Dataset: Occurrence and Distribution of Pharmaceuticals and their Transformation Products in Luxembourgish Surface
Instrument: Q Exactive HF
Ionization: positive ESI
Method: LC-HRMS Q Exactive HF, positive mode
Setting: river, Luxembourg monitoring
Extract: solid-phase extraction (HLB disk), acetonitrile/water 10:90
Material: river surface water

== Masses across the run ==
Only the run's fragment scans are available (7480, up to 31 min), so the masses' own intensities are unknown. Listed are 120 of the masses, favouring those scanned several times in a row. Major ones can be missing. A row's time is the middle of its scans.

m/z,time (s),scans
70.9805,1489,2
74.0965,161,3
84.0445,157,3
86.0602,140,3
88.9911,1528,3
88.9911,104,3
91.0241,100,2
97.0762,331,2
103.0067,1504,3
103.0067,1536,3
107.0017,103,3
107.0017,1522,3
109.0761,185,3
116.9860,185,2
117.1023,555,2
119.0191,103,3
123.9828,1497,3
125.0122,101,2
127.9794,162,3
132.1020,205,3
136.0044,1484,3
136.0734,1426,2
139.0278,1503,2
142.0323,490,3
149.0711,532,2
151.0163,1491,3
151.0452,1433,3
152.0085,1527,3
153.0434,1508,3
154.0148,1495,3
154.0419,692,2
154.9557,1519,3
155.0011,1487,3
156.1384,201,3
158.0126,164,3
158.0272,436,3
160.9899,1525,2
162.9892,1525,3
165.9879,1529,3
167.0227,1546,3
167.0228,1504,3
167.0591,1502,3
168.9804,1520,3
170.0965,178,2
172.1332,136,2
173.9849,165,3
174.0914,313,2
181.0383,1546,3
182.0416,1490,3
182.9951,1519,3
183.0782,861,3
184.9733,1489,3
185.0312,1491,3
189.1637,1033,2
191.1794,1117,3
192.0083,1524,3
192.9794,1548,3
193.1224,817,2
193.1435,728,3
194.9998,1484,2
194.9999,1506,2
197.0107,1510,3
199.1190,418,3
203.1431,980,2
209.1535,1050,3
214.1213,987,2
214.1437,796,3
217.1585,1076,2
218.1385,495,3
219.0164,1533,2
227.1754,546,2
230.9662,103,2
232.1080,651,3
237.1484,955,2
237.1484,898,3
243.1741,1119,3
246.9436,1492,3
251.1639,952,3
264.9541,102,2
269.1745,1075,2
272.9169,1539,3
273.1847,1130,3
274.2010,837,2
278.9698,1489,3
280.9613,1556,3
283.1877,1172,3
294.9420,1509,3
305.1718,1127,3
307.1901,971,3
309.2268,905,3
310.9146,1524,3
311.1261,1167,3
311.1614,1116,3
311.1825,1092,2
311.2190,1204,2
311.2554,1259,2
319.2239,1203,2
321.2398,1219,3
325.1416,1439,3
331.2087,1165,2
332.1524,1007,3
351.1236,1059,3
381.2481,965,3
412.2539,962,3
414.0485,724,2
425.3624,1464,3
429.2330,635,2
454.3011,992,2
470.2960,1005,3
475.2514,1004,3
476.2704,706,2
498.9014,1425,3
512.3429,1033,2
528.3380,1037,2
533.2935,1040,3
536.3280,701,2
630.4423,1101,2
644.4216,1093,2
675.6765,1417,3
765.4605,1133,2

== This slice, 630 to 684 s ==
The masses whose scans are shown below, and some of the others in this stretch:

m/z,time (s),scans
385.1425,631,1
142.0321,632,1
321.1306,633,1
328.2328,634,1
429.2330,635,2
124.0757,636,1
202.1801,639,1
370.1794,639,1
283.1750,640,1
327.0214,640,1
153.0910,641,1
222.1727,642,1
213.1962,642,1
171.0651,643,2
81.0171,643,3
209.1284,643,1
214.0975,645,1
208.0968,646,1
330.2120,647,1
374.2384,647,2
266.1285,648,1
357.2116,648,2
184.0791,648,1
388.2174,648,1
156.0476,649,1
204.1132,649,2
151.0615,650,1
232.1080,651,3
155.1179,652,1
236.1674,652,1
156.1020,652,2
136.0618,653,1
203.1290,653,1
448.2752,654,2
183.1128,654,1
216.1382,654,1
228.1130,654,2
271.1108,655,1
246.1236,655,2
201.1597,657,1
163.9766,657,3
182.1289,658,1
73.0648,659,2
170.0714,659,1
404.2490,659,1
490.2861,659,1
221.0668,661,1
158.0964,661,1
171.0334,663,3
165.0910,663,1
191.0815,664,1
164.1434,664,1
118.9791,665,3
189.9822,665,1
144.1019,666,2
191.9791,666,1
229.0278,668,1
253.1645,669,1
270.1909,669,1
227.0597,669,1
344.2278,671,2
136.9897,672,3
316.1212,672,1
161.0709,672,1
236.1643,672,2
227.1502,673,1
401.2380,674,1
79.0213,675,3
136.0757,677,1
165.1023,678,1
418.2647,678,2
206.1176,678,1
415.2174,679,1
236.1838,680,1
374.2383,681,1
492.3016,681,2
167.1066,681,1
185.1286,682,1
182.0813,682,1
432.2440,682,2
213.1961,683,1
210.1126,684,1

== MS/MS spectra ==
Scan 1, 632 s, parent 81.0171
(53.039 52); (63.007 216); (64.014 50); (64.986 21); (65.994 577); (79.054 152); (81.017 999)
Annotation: Precursor loses H2O to 63.007. No confident formula. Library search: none.

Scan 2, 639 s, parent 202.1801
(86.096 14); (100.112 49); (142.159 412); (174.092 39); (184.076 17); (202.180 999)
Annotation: [M+H]+ of C11H23NO2, probably 4-Hydroxy-1-(2-hydroxyethyl)-2,2,6,6-tetramethylpiperidine, CC1(C)CC(O)CC(C)(C)N1CCO. This scan alone may not settle the call.
Peaks:
202.180: C11H24NO2+ (precursor)
142.159: C9H20N+ (C2H4O2 lost)
100.112: C6H14N+ (C5H10O2 lost)
Possible structures for C11H23NO2 [M+H]+ (probability):
4-Hydroxy-1-(2-hydroxyethyl)-2,2,6,6-tetramethylpiperidine, CC1(C)CC(O)CC(C)(C)N1CCO (0.79)
something else (0.21)

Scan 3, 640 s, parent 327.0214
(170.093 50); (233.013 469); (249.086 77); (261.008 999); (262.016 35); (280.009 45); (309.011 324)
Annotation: [M+H]+ of C11H10N4O4S2; best candidate, uncertain: Hirudonucleodisulfide b, CSc1c(C(O)CO)sc2nc3[nH]c(=O)[nH]c(=O)c3nc12. This scan alone may not settle the call.
Peaks:
309.011: C11H9N4O3S2+ (H2O lost)
233.013: C9H5N4O2S+ (C2H6O2S lost)
Possible structures for C11H10N4O4S2 [M+H]+ (probability):
Hirudonucleodisulfide b, CSc1c(C(O)CO)sc2nc3[nH]c(=O)[nH]c(=O)c3nc12 (0.63)
something else (0.37)

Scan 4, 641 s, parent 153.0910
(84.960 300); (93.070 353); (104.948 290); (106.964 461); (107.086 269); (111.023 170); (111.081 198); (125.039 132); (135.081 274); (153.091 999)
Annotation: The ion is C9H13O2+.

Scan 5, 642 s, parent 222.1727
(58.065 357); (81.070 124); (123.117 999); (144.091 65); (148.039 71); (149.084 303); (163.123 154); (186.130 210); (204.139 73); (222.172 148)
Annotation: Ion formula probably C11H20N5+. This spectrum alone may not be enough to confirm it.
Peaks:
222.172: C11H20N5+ (precursor)
163.123: C10H15N2+ (CH5N3 lost)
81.070: C6H9+ (C5H11N5 lost)
58.065: C3H8N+ (C8H12N4 lost)

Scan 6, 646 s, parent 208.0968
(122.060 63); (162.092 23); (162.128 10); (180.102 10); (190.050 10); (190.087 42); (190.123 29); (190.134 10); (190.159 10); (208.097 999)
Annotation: Likely formula C11H13NO3 ([M+H]+, ion C11H14NO3+).
Peaks:
208.097: C11H14NO3+ (precursor)
190.087: C11H12NO2+ (H2O lost)
180.102: C10H14NO2+ (CO lost)
162.092: C10H12NO+ (CH2O2 lost)
122.060: C7H8NO+ (C4H6O2 lost)

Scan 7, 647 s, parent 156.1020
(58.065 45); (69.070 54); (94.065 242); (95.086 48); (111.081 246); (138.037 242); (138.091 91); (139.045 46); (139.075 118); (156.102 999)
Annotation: Likely formula C8H13NO2 ([M+H]+, ion C8H14NO2+).
Peaks:
156.102: C8H14NO2+ (precursor)
139.075: C8H11O2+ (NH3 lost)
138.091: C8H12NO+ (H2O lost)
111.081: C7H11O+ (CH3NO lost)
95.086: C7H11+ (CH3NO2 lost)
94.065: C6H8N+ (C2H6O2 lost)
69.070: C5H9+ (C3H5NO2 lost)
58.065: C3H8N+ (C5H6O2 lost)
Possible structures for C8H13NO2 [M+H]+ (probability):
Bemegride, CCC1(C)CC(=O)NC(=O)C1 (0.15)
something else (0.85)

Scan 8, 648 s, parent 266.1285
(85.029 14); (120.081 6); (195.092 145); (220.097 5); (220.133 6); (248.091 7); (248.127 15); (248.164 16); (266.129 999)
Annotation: Ion formula probably C16H16N3O+. Another ion of the same compound would help confirm this.
Peaks:
266.129: C16H16N3O+ (precursor)
195.092: C13H11N2+ (C3H5NO lost)

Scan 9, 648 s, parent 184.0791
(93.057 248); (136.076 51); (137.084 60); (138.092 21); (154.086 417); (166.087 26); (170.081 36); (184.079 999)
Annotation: Precursor loses CH4S to 136.076. Fragments with one fitting formula: 138.092 C8H12NO+, 136.076 C8H10NO+. No confident formula. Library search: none.

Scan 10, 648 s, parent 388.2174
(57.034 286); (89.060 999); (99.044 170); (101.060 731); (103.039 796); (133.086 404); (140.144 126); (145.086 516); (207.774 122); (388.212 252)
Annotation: Probably not a sample metabolite as such: magnesium adduct ion, MgC17H34NO7+.

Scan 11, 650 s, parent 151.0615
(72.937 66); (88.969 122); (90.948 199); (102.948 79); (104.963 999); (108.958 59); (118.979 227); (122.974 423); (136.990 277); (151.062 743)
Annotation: Ion formula probably C6H7N4O+. Another ion of the same compound would help confirm this. Much of the strong signal is not assigned to this ion.

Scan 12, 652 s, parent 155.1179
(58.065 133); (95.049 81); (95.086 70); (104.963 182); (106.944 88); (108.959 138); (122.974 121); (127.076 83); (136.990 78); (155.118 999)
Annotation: The ion is C8H15N2O+. Another ion of the same compound would help confirm this.

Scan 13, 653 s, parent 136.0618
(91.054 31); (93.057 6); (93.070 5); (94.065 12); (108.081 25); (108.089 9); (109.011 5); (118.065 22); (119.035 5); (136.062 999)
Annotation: The ion is C5H6N5+.

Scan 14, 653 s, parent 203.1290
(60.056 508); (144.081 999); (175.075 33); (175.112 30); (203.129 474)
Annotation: Ion formula probably C11H15N4+.
Peaks:
203.129: C11H15N4+ (precursor)
144.081: C10H10N+ (CH5N3 lost)
Possible structures for C11H14N4 [M+H]+ (probability):
2-[2-(1H-indol-3-yl)ethyl]guanidine, NC(N)=NCCc1c[nH]c2ccccc12 (0.05)
CC1CC(=NN=C(N)N)c2ccccc21 (0.05)
something else (0.90)

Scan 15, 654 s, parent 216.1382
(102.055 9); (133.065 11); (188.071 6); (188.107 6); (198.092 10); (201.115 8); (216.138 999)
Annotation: The ion is C14H18NO+.

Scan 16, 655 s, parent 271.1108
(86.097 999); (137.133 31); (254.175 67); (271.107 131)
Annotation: Fragments with one fitting formula: 86.097 C5H12N+. Formula candidates: C12H19N2O3S+, score 0.68. The first would be C12H18N2O3S as [M+H]+. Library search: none.

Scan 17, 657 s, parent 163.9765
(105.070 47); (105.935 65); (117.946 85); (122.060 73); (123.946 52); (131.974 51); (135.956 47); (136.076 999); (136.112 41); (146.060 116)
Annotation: Likely inorganic or metal-containing ion. This scan alone may not settle the call.

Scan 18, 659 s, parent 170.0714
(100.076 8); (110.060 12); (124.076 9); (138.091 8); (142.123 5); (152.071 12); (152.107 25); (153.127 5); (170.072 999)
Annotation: No confident formula. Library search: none.

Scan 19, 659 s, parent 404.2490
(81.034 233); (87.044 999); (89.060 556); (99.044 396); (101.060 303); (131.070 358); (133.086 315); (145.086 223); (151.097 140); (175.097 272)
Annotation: Likely formula C16H34O10 ([M+NH4]+, ion C16H38NO10+).
Peaks:
175.097: C8H15O4+
151.097: C6H15O4+
145.086: C7H13O3+
133.086: C6H13O3+
131.070: C6H11O3+
101.060: C5H9O2+
99.044: C5H7O2+
89.060: C4H9O2+
87.044: C4H7O2+
81.034: C5H5O+

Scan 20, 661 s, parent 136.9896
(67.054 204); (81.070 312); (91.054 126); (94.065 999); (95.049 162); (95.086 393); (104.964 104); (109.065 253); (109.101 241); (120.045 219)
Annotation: Precursor loses CH4O to 104.964. No confident formula. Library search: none.

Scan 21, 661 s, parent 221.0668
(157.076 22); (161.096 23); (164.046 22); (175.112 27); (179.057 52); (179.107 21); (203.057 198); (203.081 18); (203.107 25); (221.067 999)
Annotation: Likely formula C9H8N4O3 ([M+H]+, ion C9H9N4O3+).
Peaks:
221.067: C9H9N4O3+ (precursor)
203.057: C9H7N4O2+ (H2O lost)
179.057: C7H7N4O2+ (C2H2O lost)
164.046: C7H6N3O2+ (C2H3NO lost)

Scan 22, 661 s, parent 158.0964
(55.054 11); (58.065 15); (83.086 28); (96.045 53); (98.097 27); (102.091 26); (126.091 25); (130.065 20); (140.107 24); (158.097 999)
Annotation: Ion formula probably C11H12N+.

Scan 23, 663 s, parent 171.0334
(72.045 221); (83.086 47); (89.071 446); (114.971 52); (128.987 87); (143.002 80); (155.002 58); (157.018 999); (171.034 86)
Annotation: Probably not a sample metabolite as such: calcium adduct ion, CaC7H10NNa+.

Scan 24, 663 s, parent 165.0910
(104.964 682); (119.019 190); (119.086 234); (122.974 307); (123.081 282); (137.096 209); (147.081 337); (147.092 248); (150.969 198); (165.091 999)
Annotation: The ion is C10H13O2+.

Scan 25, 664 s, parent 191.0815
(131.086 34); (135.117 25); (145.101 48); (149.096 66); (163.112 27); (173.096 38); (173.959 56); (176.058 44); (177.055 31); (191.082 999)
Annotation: Ion formula probably C10H11N2O2+. Another ion of the same compound would help confirm this.

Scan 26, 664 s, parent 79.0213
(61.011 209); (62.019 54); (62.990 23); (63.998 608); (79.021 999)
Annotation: Best structure, with high confidence: Dimethyl sulfoxide, C[S+](C)[O-] (C2H6OS, [M+H]+).
Peaks:
79.021: C2H7OS+ (precursor)
61.011: C2H5S+ (H2O lost)
Possible structures for C2H6OS [M+H]+ (probability):
Dimethyl sulfoxide, C[S+](C)[O-] (0.90)
something else (0.10)

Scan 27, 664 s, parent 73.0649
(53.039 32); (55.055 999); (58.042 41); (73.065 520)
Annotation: Likely formula C4H8O ([M+H]+, ion C4H9O+).
Peaks:
73.065: C4H9O+ (precursor)
55.055: C4H7+ (H2O lost)
Possible structures for C4H8O [M+H]+ (probability):
Butanone, CCC(C)=O (0.47)
2-methylpropanal, CC(C)C=O (0.11)
something else (0.42)

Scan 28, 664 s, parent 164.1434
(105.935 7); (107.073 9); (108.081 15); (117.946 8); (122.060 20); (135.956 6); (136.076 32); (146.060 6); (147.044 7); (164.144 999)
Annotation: Ion formula probably C11H18N+.

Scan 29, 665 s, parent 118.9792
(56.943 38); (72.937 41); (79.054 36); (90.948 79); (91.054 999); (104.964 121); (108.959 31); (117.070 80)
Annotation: No confident formula. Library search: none.

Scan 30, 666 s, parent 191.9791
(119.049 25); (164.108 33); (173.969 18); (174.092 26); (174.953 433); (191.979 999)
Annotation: Ion formula probably C7H6Cl2NO+. The selected precursor is its M+2 isotope peak.

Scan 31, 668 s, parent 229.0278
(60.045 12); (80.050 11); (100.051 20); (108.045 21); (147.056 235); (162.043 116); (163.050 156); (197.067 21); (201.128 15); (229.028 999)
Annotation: Ion formula probably C8H9N2O4S+.
Peaks:
229.028: C8H9N2O4S+ (precursor)
163.050: C8H7N2O2+ (H2O2S lost)
162.043: C8H6N2O2+•
147.056: C8H7N2O+ (H2O3S lost)
108.045: C6H6NO+ (C2H3NO3S lost)
80.050: C5H6N+ (C3H3NO4S lost)
60.045: C2H6NO+ (C6H3NO3S lost)

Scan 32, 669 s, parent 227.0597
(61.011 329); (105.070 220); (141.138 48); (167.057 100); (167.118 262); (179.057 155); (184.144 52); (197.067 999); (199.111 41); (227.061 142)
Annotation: Precursor loses CH4S to 179.057. Fragments with one fitting formula: 105.070 C8H9+. No confident formula. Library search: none.

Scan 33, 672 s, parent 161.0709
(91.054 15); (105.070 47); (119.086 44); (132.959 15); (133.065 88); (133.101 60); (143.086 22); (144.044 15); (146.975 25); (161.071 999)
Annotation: Ion formula probably C9H9N2O+.

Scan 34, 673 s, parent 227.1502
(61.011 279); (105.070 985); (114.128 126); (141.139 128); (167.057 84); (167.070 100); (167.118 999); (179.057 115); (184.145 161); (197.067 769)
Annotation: Ion formula probably C10H19N4O2+. This spectrum alone may not be enough to confirm it.
Peaks:
184.145: C9H18N3O+ (HNCO lost)
167.118: C9H15N2O+ (CH4N2O lost)
141.139: C8H17N2+ (C2H2N2O2 lost)
114.128: C7H16N+ (C3H3N3O2 lost)
105.070: C8H9+ (C2H10N4O2 lost)

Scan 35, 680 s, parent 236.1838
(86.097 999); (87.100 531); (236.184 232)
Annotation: Likely formula C14H22N2O ([M+H]+, ion C14H23N2O+). The selected precursor is its M+1 isotope peak.

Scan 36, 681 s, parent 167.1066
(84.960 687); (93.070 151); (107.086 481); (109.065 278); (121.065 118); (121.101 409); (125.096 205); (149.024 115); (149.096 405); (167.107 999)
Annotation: The ion is C10H15O2+.
Peaks:
167.107: C10H15O2+ (precursor)
149.096: C10H13O+ (H2O lost)
125.096: C8H13O+ (C2H2O lost)
121.101: C9H13+ (CH2O2 lost)
121.065: C8H9O+ (C2H6O lost)
109.065: C7H9O+ (C3H6O lost)
107.086: C8H11+ (C2H4O2 lost)
93.070: C7H9+ (C3H6O2 lost)

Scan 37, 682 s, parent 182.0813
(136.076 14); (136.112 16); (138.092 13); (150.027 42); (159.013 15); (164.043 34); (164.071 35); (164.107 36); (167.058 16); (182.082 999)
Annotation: Likely formula C9H11NO3 ([M+H]+, ion C9H12NO3+).

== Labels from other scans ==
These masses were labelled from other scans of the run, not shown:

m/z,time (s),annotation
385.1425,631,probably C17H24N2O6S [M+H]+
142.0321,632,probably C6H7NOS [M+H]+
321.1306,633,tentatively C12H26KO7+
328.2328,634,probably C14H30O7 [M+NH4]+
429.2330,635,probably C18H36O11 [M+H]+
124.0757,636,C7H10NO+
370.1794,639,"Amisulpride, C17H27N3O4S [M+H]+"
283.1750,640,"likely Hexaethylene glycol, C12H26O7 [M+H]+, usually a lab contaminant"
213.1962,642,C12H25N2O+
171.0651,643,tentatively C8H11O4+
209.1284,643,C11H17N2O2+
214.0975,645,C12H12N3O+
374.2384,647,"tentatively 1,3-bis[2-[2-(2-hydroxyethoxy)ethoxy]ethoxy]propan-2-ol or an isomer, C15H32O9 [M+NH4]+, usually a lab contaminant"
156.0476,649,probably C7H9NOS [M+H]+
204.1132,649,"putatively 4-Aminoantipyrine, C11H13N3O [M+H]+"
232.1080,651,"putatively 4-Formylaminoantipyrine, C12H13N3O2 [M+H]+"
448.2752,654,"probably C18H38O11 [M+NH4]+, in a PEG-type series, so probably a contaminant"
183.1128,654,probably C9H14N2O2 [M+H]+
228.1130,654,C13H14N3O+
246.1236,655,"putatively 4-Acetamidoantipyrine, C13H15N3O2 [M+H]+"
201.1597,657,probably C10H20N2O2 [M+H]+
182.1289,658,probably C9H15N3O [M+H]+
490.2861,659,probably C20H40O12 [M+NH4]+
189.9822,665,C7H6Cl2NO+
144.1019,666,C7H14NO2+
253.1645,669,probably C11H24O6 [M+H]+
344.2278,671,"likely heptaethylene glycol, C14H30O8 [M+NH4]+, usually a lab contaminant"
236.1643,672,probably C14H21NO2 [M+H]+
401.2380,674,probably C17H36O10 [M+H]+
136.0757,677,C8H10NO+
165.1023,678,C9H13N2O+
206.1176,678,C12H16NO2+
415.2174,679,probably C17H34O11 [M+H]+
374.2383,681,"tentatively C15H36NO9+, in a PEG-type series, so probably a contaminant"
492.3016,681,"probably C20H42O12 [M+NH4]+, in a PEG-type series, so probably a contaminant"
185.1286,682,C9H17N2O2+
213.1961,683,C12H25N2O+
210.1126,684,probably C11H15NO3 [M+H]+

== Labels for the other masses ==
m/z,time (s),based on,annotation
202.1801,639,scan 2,"likely 4-Hydroxy-1-(2-hydroxyethyl)-2,2,6,6-tetramethylpiperidine, C11H23NO2 [M+H]+, usually a lab contaminant"
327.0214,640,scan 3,"tentatively Hirudonucleodisulfide b, C11H10N4O4S2 [M+H]+"
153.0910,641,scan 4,probably C9H13O2+
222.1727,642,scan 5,tentatively C11H20N5+
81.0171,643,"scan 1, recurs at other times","unlabelled (perhaps background, or a peak's tail)"
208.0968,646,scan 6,probably C11H13NO3 [M+H]+
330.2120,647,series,"likely a PEG-type polymer or detergent, one of a series 44.026 Da apart in neutral mass"
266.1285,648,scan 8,tentatively C16H16N3O+
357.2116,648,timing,"probably [M+H]+ of the molecule that gives 374.2384 (C15H32O9), usually a lab contaminant"
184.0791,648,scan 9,unlabelled
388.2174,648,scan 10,"probably a magnesium adduct ion, in a PEG-type series, so probably a contaminant"
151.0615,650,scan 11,tentatively C6H7N4O+ (the spectrum may be mixed)
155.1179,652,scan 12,probably C8H15N2O+
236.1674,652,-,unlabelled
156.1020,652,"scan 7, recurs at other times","probably C8H13NO2 [M+H]+ (perhaps background, or a peak's tail)"
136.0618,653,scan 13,probably C5H6N5+
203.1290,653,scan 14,tentatively C11H15N4+
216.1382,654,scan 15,probably C14H18NO+
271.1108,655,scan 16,unlabelled
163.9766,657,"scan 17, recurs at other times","probably an inorganic or metal-containing ion (perhaps background, or a peak's tail)"
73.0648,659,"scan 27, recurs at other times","probably C4H8O [M+H]+ (perhaps background, or a peak's tail)"
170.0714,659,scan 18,unlabelled
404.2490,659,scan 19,"probably C16H34O10 [M+NH4]+, in a PEG-type series, so probably a contaminant"
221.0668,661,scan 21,probably C9H8N4O3 [M+H]+
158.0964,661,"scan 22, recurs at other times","tentatively C11H12N+ (perhaps background, or a peak's tail)"
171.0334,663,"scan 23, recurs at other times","probably a calcium adduct ion (perhaps background, or a peak's tail)"
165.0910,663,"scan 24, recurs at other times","probably C10H13O2+ (perhaps background, or a peak's tail)"
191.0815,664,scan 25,tentatively C10H11N2O2+
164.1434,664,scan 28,tentatively C11H18N+
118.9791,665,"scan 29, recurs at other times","unlabelled (perhaps background, or a peak's tail)"
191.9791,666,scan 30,perhaps an isotope peak of C7H6Cl2NO+
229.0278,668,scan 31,tentatively C8H9N2O4S+
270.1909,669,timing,probably [M+NH4]+ of the molecule that gives 253.1645 (C11H24O6)
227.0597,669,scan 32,unlabelled
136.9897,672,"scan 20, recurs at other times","unlabelled (perhaps background, or a peak's tail)"
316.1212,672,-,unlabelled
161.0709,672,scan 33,tentatively C9H9N2O+
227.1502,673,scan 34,tentatively C10H19N4O2+
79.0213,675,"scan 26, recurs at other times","Dimethyl sulfoxide, C2H6OS [M+H]+, usually a lab contaminant (perhaps background, or a peak's tail)"
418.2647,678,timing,probably [M+NH4]+ of the molecule that gives 401.2380 (C17H36O10)
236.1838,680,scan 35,perhaps an isotope peak of C14H23N2O+
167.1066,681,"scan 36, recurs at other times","C10H15O2+ (perhaps background, or a peak's tail)"
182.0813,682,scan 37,probably C9H11NO3 [M+H]+
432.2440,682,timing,probably [M+NH4]+ of the molecule that gives 415.2174 (C17H34O11)

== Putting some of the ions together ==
- At 647 s, 2 masses probably come from one molecule, tentatively 1,3-bis[2-[2-(2-hydroxyethoxy)ethoxy]ethoxy]propan-2-ol or an isomer (C15H32O9), usually a lab contaminant: 374.2384 [M+NH4]+ and 357.2116 [M+H]+.
- At 669 s, 2 masses probably come from one molecule, C11H24O6: 253.1645 [M+H]+ and 270.1909 [M+NH4]+.
- At 674 s, 2 masses probably come from one molecule, C17H36O10: 401.2380 [M+H]+ and 418.2647 [M+NH4]+.
- At 679 s, 2 masses probably come from one molecule, C17H34O11: 415.2174 [M+H]+ and 432.2440 [M+NH4]+.